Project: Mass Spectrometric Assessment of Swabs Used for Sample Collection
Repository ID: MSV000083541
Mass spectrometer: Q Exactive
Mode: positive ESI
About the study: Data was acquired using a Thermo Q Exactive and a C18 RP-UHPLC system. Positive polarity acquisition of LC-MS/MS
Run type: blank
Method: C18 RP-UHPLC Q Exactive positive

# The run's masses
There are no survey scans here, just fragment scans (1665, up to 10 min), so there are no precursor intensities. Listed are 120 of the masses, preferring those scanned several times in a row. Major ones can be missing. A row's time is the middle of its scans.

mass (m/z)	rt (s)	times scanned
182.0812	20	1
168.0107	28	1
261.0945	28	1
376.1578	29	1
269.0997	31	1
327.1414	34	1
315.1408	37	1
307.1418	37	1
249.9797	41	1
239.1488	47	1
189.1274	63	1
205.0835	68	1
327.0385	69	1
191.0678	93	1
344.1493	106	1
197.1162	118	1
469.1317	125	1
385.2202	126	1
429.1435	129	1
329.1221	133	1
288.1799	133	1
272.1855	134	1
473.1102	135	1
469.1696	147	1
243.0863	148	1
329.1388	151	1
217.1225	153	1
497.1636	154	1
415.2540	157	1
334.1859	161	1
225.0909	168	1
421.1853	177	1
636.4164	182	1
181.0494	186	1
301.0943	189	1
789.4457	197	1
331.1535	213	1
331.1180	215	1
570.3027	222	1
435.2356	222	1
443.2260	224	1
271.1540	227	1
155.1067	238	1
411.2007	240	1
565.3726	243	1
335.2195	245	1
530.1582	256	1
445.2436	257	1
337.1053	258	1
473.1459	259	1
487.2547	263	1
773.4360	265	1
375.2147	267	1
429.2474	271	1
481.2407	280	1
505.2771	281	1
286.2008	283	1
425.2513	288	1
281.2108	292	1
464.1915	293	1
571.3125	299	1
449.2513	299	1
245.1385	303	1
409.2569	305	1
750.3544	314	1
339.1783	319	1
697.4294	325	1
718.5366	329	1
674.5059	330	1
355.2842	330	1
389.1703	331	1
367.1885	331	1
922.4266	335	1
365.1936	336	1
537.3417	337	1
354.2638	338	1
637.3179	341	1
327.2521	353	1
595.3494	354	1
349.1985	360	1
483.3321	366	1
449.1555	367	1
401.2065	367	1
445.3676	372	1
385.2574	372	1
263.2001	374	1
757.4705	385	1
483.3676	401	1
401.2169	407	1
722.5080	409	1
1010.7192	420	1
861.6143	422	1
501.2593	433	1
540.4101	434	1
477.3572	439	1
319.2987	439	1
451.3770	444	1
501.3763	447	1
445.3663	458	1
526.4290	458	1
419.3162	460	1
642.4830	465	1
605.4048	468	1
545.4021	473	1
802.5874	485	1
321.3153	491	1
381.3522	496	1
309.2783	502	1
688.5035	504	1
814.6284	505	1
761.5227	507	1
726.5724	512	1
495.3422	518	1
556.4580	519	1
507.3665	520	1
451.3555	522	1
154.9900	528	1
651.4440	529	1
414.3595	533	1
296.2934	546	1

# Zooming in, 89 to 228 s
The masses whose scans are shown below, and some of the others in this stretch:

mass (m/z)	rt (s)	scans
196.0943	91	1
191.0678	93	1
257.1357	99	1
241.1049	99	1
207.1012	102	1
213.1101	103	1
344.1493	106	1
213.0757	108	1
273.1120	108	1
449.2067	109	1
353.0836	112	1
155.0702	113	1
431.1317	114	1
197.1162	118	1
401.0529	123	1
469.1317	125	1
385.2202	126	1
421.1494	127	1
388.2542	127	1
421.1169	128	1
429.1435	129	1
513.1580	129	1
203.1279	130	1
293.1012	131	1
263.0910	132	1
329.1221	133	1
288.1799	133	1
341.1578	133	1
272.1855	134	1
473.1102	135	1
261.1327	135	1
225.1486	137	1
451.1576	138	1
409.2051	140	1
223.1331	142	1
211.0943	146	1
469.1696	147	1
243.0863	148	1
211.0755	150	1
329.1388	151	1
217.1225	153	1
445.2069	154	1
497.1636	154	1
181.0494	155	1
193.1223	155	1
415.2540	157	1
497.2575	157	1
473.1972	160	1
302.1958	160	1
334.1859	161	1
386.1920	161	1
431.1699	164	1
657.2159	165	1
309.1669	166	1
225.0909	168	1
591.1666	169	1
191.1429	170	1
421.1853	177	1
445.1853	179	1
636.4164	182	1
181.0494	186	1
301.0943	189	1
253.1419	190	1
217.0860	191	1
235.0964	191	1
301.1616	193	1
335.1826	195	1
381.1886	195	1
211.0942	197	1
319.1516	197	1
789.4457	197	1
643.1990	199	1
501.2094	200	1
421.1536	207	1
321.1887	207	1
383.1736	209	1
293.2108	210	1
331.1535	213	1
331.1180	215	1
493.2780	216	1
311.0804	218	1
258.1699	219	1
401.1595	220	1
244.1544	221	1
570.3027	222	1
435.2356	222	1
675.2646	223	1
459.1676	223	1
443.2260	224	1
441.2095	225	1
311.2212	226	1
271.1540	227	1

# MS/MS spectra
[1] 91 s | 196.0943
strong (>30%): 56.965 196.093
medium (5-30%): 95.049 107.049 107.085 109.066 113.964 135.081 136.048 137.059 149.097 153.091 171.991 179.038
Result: The ion is C8H15NNaO3+. This ion alone may not settle the call.

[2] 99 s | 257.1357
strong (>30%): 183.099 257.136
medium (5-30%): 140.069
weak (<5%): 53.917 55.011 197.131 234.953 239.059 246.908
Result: C11H22NaO5+; most likely C11H22O5 as [M+Na]+. No structure assigned. Confidence 0.91.
Peak formulas, by exact mass: 183.099 C8H16NaO3+ (C3H6O2 lost); 257.136 C11H22NaO5+ precursor

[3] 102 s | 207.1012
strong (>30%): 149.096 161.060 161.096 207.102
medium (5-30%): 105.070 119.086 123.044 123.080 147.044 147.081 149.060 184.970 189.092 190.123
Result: The ion is C12H15O3+. Confidence 1.00.
Peak formulas, by exact mass: 105.070 C8H9+; 119.086 C9H11+ (C3H4O3 lost); 123.044 C7H7O2+ (C5H8O lost); 123.080 C8H11O+ (C4H4O2 lost); 147.044 C9H7O2+ (C3H8O lost); 147.081 C10H11O+ (C2H4O2 lost); 149.060 C9H9O2+ (C3H6O lost); 149.096 C10H13O+ (C2H2O2 lost); 161.060 C10H9O2+ (C2H6O lost); 161.096 C11H13O+ (CH2O2 lost); 189.092 C12H13O2+ (H2O lost); 207.102 C12H15O3+ precursor

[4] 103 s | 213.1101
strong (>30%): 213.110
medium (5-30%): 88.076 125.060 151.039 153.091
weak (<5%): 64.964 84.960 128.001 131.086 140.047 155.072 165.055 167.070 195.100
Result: Tentative composition C9H18NaO4+. The call may need more than this one scan.

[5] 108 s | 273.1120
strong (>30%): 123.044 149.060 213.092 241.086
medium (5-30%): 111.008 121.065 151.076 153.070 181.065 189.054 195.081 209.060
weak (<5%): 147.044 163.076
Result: C16H17O4+; most likely C16H16O4 as [M+H]+. No structure assigned. Confidence 0.98. Likely class: Stilbenes.
Peak formulas, by exact mass: 111.008 C5H3O3+; 121.065 C8H9O+; 123.044 C7H7O2+; 147.044 C9H7O2+; 149.060 C9H9O2+; 151.076 C9H11O2+; 153.070 C12H9+; 181.065 C13H9O+ (C3H8O3 lost); 189.054 C11H9O3+ (C5H8O lost); 195.081 C14H11O+ (C2H6O3 lost); 209.060 C14H9O2+; 213.092 C14H13O2+ (C2H4O2 lost); 241.086 C15H13O3+ (CH4O lost)

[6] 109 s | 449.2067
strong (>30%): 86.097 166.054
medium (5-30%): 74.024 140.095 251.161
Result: C18H33N4O7S+; most likely C18H32N4O7S as [M+H]+. No structure assigned. Confidence 0.94. Likely class: Polypeptides.
Possible structures for C18H32N4O7S [M+H]+ (probability): 6% CC(=O)NC(C)C(=O)NCC(=O)NC(CC(C)C)C(=O)NC(CCS(C)=O)C(=O)O (in silico); 4% CCC(C)C(NC(=O)CNC(=O)C(C)NC(C)=O)C(=O)NC(CCS(C)=O)C(=O)O (in silico); 90% other
Peak formulas, by exact mass: 74.024 C2H4NO2+; 86.097 C5H12N+; 166.054 C5H12NO3S+; 251.161 C10H23N2O5+

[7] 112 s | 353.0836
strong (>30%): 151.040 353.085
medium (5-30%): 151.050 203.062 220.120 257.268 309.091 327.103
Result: Tentative composition C14H18NaO9+. This scan alone may not settle the call. Confidence 0.83.
Peak formulas, by exact mass: 151.040 C8H7O3+; 353.085 C14H18NaO9+ precursor

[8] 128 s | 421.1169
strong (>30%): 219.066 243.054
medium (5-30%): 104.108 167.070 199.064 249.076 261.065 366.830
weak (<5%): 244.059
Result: Formula candidates: C18H21N4O6S+ 0.51. If right, neutral C18H20N4O6S, [M+H]+. Under C18H21N4O6S+: fragment formulas: 249.076 C13H13O5+, 167.070 C9H11O3+, 104.108 C5H14NO+. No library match.

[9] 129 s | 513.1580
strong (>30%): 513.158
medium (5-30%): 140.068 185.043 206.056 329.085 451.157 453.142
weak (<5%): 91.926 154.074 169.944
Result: C21H30NaO13+; most likely C21H30O13 as [M+Na]+. No structure assigned. Confidence 0.94. Likely class: Saccharolipids.
Possible structures for C21H30O13 [M+Na]+ (probability): 15% COc1cc(CO)cc(OC)c1OC1OC(COC(=O)CC(C)(O)CC(=O)O)C(O)C(O)C1O (in silico); 6% COc1cc(OC2OC(COC(=O)CC(C)(O)CC(=O)O)C(O)C(O)C2O)cc(OC)c1OC (in silico); 79% other
Peak formulas, by exact mass: 185.043 C6H10NaO5+; 206.056 C9H11NaO4+•; 329.085 C12H18NaO9+; 451.157 C20H28NaO10+ (CH2O3 lost); 513.158 C21H30NaO13+ precursor

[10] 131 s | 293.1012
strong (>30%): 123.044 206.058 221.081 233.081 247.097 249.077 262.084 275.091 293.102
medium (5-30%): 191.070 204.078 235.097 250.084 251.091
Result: C15H17O6+ fits the precursor's mass; [M+H]+ of C15H16O6. Structure not assigned.
Peak formulas, by exact mass: 123.044 C7H7O2+; 191.070 C11H11O3+; 204.078 C12H12O3+•; 206.058 C11H10O4+•; 221.081 C12H13O4+ (C3H4O2 lost); 233.081 C13H13O4+ (C2H4O2 lost); 235.097 C13H15O4+ (C2H2O2 lost); 247.097 C14H15O4+ (CH2O2 lost); 249.077 C13H13O5+ (C2H4O lost); 250.084 C13H14O5+•; 251.091 C13H15O5+ (C2H2O lost); 262.084 C14H14O5+•; 275.091 C15H15O5+ (H2O lost); 293.102 C15H17O6+ precursor

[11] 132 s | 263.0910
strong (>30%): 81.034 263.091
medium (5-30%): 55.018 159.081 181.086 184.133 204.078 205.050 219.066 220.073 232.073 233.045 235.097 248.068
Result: The ion is C14H15O5+. Confidence 0.99.
Peak formulas, by exact mass: 55.018 C3H3O+; 81.034 C5H5O+; 159.081 C11H11O+; 181.086 C10H13O3+ (C4H2O2 lost); 204.078 C12H12O3+•; 205.050 C11H9O4+ (C3H6O lost); 219.066 C12H11O4+ (C2H4O lost); 220.073 C12H12O4+•; 233.045 C12H9O5+ (C2H6 lost); 235.097 C13H15O4+ (CO lost); 263.091 C14H15O5+ precursor

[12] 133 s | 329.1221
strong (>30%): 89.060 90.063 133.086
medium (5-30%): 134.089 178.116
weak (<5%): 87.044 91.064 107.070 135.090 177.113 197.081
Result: Tentative composition C15H21O8+. This ion alone may not settle the call. Confidence 0.74.
Peak formulas, by exact mass: 89.060 C4H9O2+; 133.086 C6H13O3+; 177.113 C8H17O4+

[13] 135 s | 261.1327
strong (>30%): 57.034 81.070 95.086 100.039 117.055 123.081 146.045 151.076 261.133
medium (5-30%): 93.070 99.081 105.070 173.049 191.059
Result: The ion is C12H21O6+. This scan alone may not settle the call. Confidence 0.95.
Peak formulas, by exact mass: 57.034 C3H5O+; 81.070 C6H9+; 93.070 C7H9+; 95.086 C7H11+; 99.081 C6H11O+; 105.070 C8H9+; 117.055 C5H9O3+; 123.081 C8H11O+; 151.076 C9H11O2+; 261.133 C12H21O6+ precursor

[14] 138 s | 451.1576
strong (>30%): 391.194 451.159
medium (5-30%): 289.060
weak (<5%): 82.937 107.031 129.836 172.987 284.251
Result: Tentative composition C17H32KO11+. This ion alone may not settle the call.

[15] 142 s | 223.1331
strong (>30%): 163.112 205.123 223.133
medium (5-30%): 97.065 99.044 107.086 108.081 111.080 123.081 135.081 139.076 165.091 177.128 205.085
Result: The ion is C13H19O3+. Confidence 0.98.
Possible structures for C13H18O3 [M+H]+ (probability): 13% CC(=O)C=CC12OC1(C)C(=O)CCC2(C)C; 87% other
Peak formulas, by exact mass: 97.065 C6H9O+; 99.044 C5H7O2+; 107.086 C8H11+; 111.080 C7H11O+; 123.081 C8H11O+; 135.081 C9H11O+ (C4H8O2 lost); 139.076 C8H11O2+ (C5H8O lost); 163.112 C11H15O+ (C2H4O2 lost); 165.091 C10H13O2+ (C3H6O lost); 177.128 C12H17O+ (CH2O2 lost); 205.123 C13H17O2+ (H2O lost); 223.133 C13H19O3+ precursor

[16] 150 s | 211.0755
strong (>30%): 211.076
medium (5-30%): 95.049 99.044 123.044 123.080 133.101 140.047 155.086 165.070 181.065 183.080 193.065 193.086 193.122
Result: The ion is C14H11O2+.

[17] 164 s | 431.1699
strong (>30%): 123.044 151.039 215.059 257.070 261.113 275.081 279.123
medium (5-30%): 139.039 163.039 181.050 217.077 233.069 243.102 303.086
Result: C23H27O8+; most likely C23H26O8 as [M+H]+. No structure assigned. Confidence 0.93.
Peak formulas, by exact mass: 123.044 C7H7O2+; 139.039 C7H7O3+; 151.039 C8H7O3+; 163.039 C9H7O3+; 181.050 C9H9O4+; 243.102 C15H15O3+; 261.113 C15H17O4+; 279.123 C15H19O5+; 303.086 C16H15O6+

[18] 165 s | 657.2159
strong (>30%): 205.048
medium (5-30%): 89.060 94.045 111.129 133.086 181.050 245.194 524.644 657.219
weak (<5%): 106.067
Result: Small ions: 133.086 C6H13O3+, 89.060 C4H9O2+. Commonly read as 89.060 (polyethylene glycol unit), though other structures fit. No confident formula. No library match.

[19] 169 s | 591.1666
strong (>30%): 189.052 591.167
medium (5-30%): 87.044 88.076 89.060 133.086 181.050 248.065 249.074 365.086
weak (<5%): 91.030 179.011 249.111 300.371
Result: C26H32NaO14+; most likely C26H32O14 as [M+Na]+. No structure assigned. Confidence 0.84. Likely class: Tannins. This scan alone may not settle the call.
Peak formulas, by exact mass: 87.044 C4H7O2+; 89.060 C4H9O2+; 133.086 C6H13O3+; 181.050 C9H9O4+; 189.052 C9H10NaO3+; 248.065 C11H13NaO5+•; 249.074 C11H14NaO5+; 249.111 C12H18NaO4+; 591.167 C26H32NaO14+ precursor

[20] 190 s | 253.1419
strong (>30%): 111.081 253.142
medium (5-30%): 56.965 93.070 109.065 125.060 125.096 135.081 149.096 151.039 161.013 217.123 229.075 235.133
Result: Tentative composition C12H22NaO4+. The call may need more than this one scan. Confidence 0.58.
Peak formulas, by exact mass: 93.070 C7H9+; 109.065 C7H9O+; 111.081 C7H11O+; 125.060 C7H9O2+; 125.096 C8H13O+; 135.081 C9H11O+; 149.096 C10H13O+; 253.142 C12H22NaO4+ precursor

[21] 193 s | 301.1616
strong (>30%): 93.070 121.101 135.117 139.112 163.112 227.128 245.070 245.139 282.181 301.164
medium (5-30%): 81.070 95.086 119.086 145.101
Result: Small ions: 163.112 C11H15O+, 145.101 C11H13+, 139.112 C9H15O+, 135.117 C10H15+, 119.086 C9H11+, 95.086 C7H11+, 93.070 C7H9+, 81.070 C6H9+. No confident formula. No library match.

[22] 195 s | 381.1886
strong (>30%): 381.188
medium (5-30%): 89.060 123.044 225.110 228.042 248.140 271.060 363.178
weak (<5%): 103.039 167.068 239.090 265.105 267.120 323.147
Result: C18H30NaO7+; most likely C18H30O7 as [M+Na]+. No structure assigned. Confidence 0.73.
Peak formulas, by exact mass: 89.060 C4H9O2+; 103.039 C4H7O3+; 123.044 C7H7O2+; 167.068 C7H12NaO3+; 225.110 C10H18NaO4+; 239.090 C10H16NaO5+; 265.105 C12H18NaO5+; 267.120 C12H20NaO5+; 323.147 C15H24NaO6+ (C3H6O lost); 363.178 C18H28NaO6+ (H2O lost); 381.188 C18H30NaO7+ precursor

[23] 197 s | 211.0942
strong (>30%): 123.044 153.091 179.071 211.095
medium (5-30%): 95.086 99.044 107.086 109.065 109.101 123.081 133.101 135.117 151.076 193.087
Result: C9H16NaO4+; most likely C9H16O4 as [M+Na]+. No structure assigned. This scan alone may not settle the call. Confidence 0.78.
Possible structures for C9H16O4 [M+Na]+ (probability): 9% Azelaic acid, O=C(O)CCCCCCCC(=O)O; 3% 4,6-dihydroxy-3,5,7-trimethyloxepan-2-one, CC1OC(=O)C(C)C(O)C(C)C1O; 88% other
Peak formulas, by exact mass: 95.086 C7H11+; 99.044 C5H7O2+; 107.086 C8H11+; 109.065 C7H9O+; 109.101 C8H13+; 123.044 C7H7O2+; 123.081 C8H11O+; 151.076 C9H11O2+; 153.091 C9H13O2+; 211.095 C9H16NaO4+ precursor

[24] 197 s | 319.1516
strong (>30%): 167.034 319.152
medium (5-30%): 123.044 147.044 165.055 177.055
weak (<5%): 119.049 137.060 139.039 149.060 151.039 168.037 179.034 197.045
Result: C16H24NaO5+; most likely C16H24O5 as [M+Na]+. No structure assigned. Confidence 0.84.
Peak formulas, by exact mass: 123.044 C7H7O2+; 147.044 C9H7O2+; 151.039 C8H7O3+; 165.055 C9H9O3+; 167.034 C8H7O4+; 177.055 C10H9O3+; 179.034 C9H7O4+; 319.152 C16H24NaO5+ precursor

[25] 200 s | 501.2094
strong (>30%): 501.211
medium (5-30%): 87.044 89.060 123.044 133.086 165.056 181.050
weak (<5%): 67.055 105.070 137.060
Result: Tentative composition C25H34NaO9+. Confidence 0.75.
Possible structures for C25H34O9 [M+Na]+ (probability): 12% OCC1OC(OC(CCCCc2ccc(O)c(O)c2)CCc2ccc(O)cc2)C(O)C(O)C1O; 88% other
Peak formulas, by exact mass: 67.055 C5H7+; 87.044 C4H7O2+; 89.060 C4H9O2+; 105.070 C8H9+; 123.044 C7H7O2+; 133.086 C6H13O3+; 137.060 C8H9O2+; 165.056 C9H9O3+; 181.050 C9H9O4+; 501.211 C25H34NaO9+ precursor

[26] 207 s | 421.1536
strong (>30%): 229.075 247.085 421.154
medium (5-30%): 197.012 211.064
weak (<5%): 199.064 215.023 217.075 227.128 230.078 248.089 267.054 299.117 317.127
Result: Formula candidates: C19H25N4O5S+ 0.57; C18H31O7P2+ 0.27. If right, neutral C19H24N4O5S, [M+H]+. Under C19H25N4O5S+: peaks explained: 247.085 C8H15N4O3S+, 229.075 C8H13N4O2S+, 197.012 C6H5N4O2S+. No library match.

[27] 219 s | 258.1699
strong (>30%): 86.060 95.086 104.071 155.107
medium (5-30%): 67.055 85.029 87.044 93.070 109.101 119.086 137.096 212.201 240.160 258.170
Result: C13H24NO4+; most likely C13H23NO4 as [M+H]+. No structure assigned. Confidence 0.87.
Peak formulas, by exact mass: 67.055 C5H7+; 85.029 C4H5O2+; 86.060 C4H8NO+; 87.044 C4H7O2+; 93.070 C7H9+; 95.086 C7H11+; 104.071 C4H10NO2+; 109.101 C8H13+; 119.086 C9H11+; 137.096 C9H13O+; 155.107 C9H15O2+; 240.160 C13H22NO3+ (H2O lost); 258.170 C13H24NO4+ precursor

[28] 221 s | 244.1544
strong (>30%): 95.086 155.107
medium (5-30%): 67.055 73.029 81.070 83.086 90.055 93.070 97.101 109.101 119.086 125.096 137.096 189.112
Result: The ion is C12H22NO4+. Confidence 1.00.
Peak formulas, by exact mass: 67.055 C5H7+; 73.029 C3H5O2+; 81.070 C6H9+; 83.086 C6H11+; 90.055 C3H8NO2+; 93.070 C7H9+; 95.086 C7H11+; 97.101 C7H13+; 109.101 C8H13+; 119.086 C9H11+; 125.096 C8H13O+; 137.096 C9H13O+; 155.107 C9H15O2+ (C3H7NO2 lost); 189.112 C9H17O4+ (C3H5N lost)

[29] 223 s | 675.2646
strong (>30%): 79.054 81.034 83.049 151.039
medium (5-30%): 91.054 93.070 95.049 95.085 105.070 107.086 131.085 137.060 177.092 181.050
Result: [M+H]+ of C34H42O14; a weak lead is COc1cc(CC(CO)C(CO)Cc2ccc(OC3OC(COC(=O)c4ccc(O)c(OC)c4)C(O)C(O)C3O)c(OC)c2)ccc1O or something close to it. This scan alone may not settle the call. Confidence 0.51.
Possible structures for C34H42O14 [M+H]+ (probability): 33% COc1cc(CC(CO)C(CO)Cc2ccc(OC3OC(COC(=O)c4ccc(O)c(OC)c4)C(O)C(O)C3O)c(OC)c2)ccc1O; 67% other
Peak formulas, by exact mass: 79.054 C6H7+; 81.034 C5H5O+; 83.049 C5H7O+; 91.054 C7H7+; 93.070 C7H9+; 95.049 C6H7O+; 95.085 C7H11+; 105.070 C8H9+; 107.086 C8H11+; 131.085 C10H11+; 137.060 C8H9O2+; 151.039 C8H7O3+; 177.092 C11H13O2+; 181.050 C9H9O4+

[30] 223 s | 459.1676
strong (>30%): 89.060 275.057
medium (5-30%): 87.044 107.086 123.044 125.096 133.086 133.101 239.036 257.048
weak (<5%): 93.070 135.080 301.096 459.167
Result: Small ions: 133.101 C10H13+, 133.086 C6H13O3+, 125.096 C8H13O+, 107.086 C8H11+, 89.060 C4H9O2+, 87.044 C4H7O2+. Commonly read as 133.086 (polyethylene glycol unit), 89.060 (polyethylene glycol unit), though other structures fit. Formula candidates: C21H31O9S+ 0.22. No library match.

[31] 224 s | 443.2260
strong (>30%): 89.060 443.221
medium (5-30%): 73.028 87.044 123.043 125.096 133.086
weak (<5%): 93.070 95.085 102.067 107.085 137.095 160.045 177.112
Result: Small ions: 133.086 C6H13O3+, 107.085 C8H11+, 95.085 C7H11+, 93.070 C7H9+, 89.060 C4H9O2+, 87.044 C4H7O2+, 73.028 C3H5O2+. Commonly read as 133.086 (polyethylene glycol unit), 89.060 (polyethylene glycol unit), though other structures fit. No confident formula. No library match.

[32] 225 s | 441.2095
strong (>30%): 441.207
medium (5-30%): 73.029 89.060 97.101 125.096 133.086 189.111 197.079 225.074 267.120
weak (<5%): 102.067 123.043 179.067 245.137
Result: Small ions: 133.086 C6H13O3+, 125.096 C8H13O+, 97.101 C7H13+, 89.060 C4H9O2+, 73.029 C3H5O2+. Commonly read as 133.086 (polyethylene glycol unit), 89.060 (polyethylene glycol unit), though other structures fit. Formula candidates: C20H34NaO9+ 0.19. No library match.

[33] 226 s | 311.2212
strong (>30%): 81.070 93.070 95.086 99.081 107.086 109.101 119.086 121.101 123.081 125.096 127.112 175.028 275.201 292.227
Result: The ion is C18H31O4+. Confidence 0.98.
Peak formulas, by exact mass: 81.070 C6H9+; 93.070 C7H9+; 95.086 C7H11+; 99.081 C6H11O+; 107.086 C8H11+; 109.101 C8H13+; 119.086 C9H11+; 123.081 C8H11O+; 125.096 C8H13O+; 127.112 C8H15O+; 275.201 C18H27O2+ (2 H2O lost)

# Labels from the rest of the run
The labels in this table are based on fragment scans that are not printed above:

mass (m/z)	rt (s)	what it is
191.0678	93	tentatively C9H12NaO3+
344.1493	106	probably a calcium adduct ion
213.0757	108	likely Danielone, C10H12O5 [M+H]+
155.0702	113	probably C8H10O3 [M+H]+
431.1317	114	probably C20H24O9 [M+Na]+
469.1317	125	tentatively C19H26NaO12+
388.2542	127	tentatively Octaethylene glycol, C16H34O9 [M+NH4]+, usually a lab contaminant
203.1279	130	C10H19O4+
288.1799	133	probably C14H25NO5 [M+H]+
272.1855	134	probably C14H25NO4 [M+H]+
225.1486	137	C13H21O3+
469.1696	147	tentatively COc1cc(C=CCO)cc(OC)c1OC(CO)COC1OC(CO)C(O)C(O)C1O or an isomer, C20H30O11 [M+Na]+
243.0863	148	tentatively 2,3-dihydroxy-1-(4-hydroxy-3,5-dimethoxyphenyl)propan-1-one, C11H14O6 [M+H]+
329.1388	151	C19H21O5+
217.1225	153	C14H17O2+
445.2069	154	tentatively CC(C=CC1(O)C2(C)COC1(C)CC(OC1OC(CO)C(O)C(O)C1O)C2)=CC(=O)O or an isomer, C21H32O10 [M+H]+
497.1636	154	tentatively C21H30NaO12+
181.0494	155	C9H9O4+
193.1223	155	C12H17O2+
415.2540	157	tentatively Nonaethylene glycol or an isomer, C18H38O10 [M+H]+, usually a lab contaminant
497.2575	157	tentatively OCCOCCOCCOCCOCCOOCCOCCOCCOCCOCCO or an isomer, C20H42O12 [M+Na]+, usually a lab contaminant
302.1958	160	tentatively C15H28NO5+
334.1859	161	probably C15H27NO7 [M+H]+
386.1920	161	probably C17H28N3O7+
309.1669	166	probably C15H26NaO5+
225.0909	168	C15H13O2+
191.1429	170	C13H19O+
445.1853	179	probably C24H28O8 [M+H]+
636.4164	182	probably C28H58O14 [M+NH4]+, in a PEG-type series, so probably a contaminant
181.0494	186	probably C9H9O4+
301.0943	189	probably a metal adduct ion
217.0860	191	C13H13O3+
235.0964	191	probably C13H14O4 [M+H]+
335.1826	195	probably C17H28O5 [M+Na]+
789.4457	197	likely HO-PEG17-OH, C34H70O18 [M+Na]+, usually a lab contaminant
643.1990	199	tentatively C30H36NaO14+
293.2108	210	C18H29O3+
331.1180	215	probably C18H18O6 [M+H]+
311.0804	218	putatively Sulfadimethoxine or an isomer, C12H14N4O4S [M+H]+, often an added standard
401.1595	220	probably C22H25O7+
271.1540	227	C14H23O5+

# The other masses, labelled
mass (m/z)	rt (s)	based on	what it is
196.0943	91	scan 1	probably C8H15NNaO3+
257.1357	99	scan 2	probably C11H22O5 [M+Na]+
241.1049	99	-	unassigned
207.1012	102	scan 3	C12H15O3+
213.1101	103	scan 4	tentatively C9H18NaO4+
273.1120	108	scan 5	probably C16H16O4 [M+H]+
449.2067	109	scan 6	probably C18H32N4O7S [M+H]+
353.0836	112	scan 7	tentatively C14H18NaO9+
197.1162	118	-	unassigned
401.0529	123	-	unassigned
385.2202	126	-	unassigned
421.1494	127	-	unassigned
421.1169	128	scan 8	unassigned
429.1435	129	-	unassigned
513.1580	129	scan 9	probably C21H30O13 [M+Na]+
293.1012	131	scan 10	probably C15H16O6 [M+H]+
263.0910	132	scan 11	C14H15O5+
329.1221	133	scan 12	tentatively C15H21O8+
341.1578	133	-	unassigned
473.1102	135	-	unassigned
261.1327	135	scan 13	probably C12H21O6+
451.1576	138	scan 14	tentatively C17H32KO11+
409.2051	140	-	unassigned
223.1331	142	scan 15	C13H19O3+
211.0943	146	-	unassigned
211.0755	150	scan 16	probably C14H11O2+
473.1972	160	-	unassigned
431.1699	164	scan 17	probably C23H26O8 [M+H]+
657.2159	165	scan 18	unassigned
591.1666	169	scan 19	probably C26H32O14 [M+Na]+
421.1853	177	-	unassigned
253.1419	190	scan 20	tentatively C12H22NaO4+
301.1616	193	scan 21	unassigned
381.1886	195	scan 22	probably C18H30O7 [M+Na]+
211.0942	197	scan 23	probably C9H16O4 [M+Na]+
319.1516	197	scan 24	probably C16H24O5 [M+Na]+
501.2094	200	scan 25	tentatively C25H34NaO9+
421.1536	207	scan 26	unassigned
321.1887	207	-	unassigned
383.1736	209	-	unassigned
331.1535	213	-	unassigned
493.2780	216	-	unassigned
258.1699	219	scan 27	probably C13H23NO4 [M+H]+
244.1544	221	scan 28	C12H22NO4+
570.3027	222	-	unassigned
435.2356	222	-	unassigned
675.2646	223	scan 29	tentatively COc1cc(CC(CO)C(CO)Cc2ccc(OC3OC(COC(=O)c4ccc(O)c(OC)c4)C(O)C(O)C3O)c(OC)c2)ccc1O or an isomer, C34H42O14 [M+H]+
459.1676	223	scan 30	unassigned
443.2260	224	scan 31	unassigned
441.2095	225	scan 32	unassigned
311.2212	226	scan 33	C18H31O4+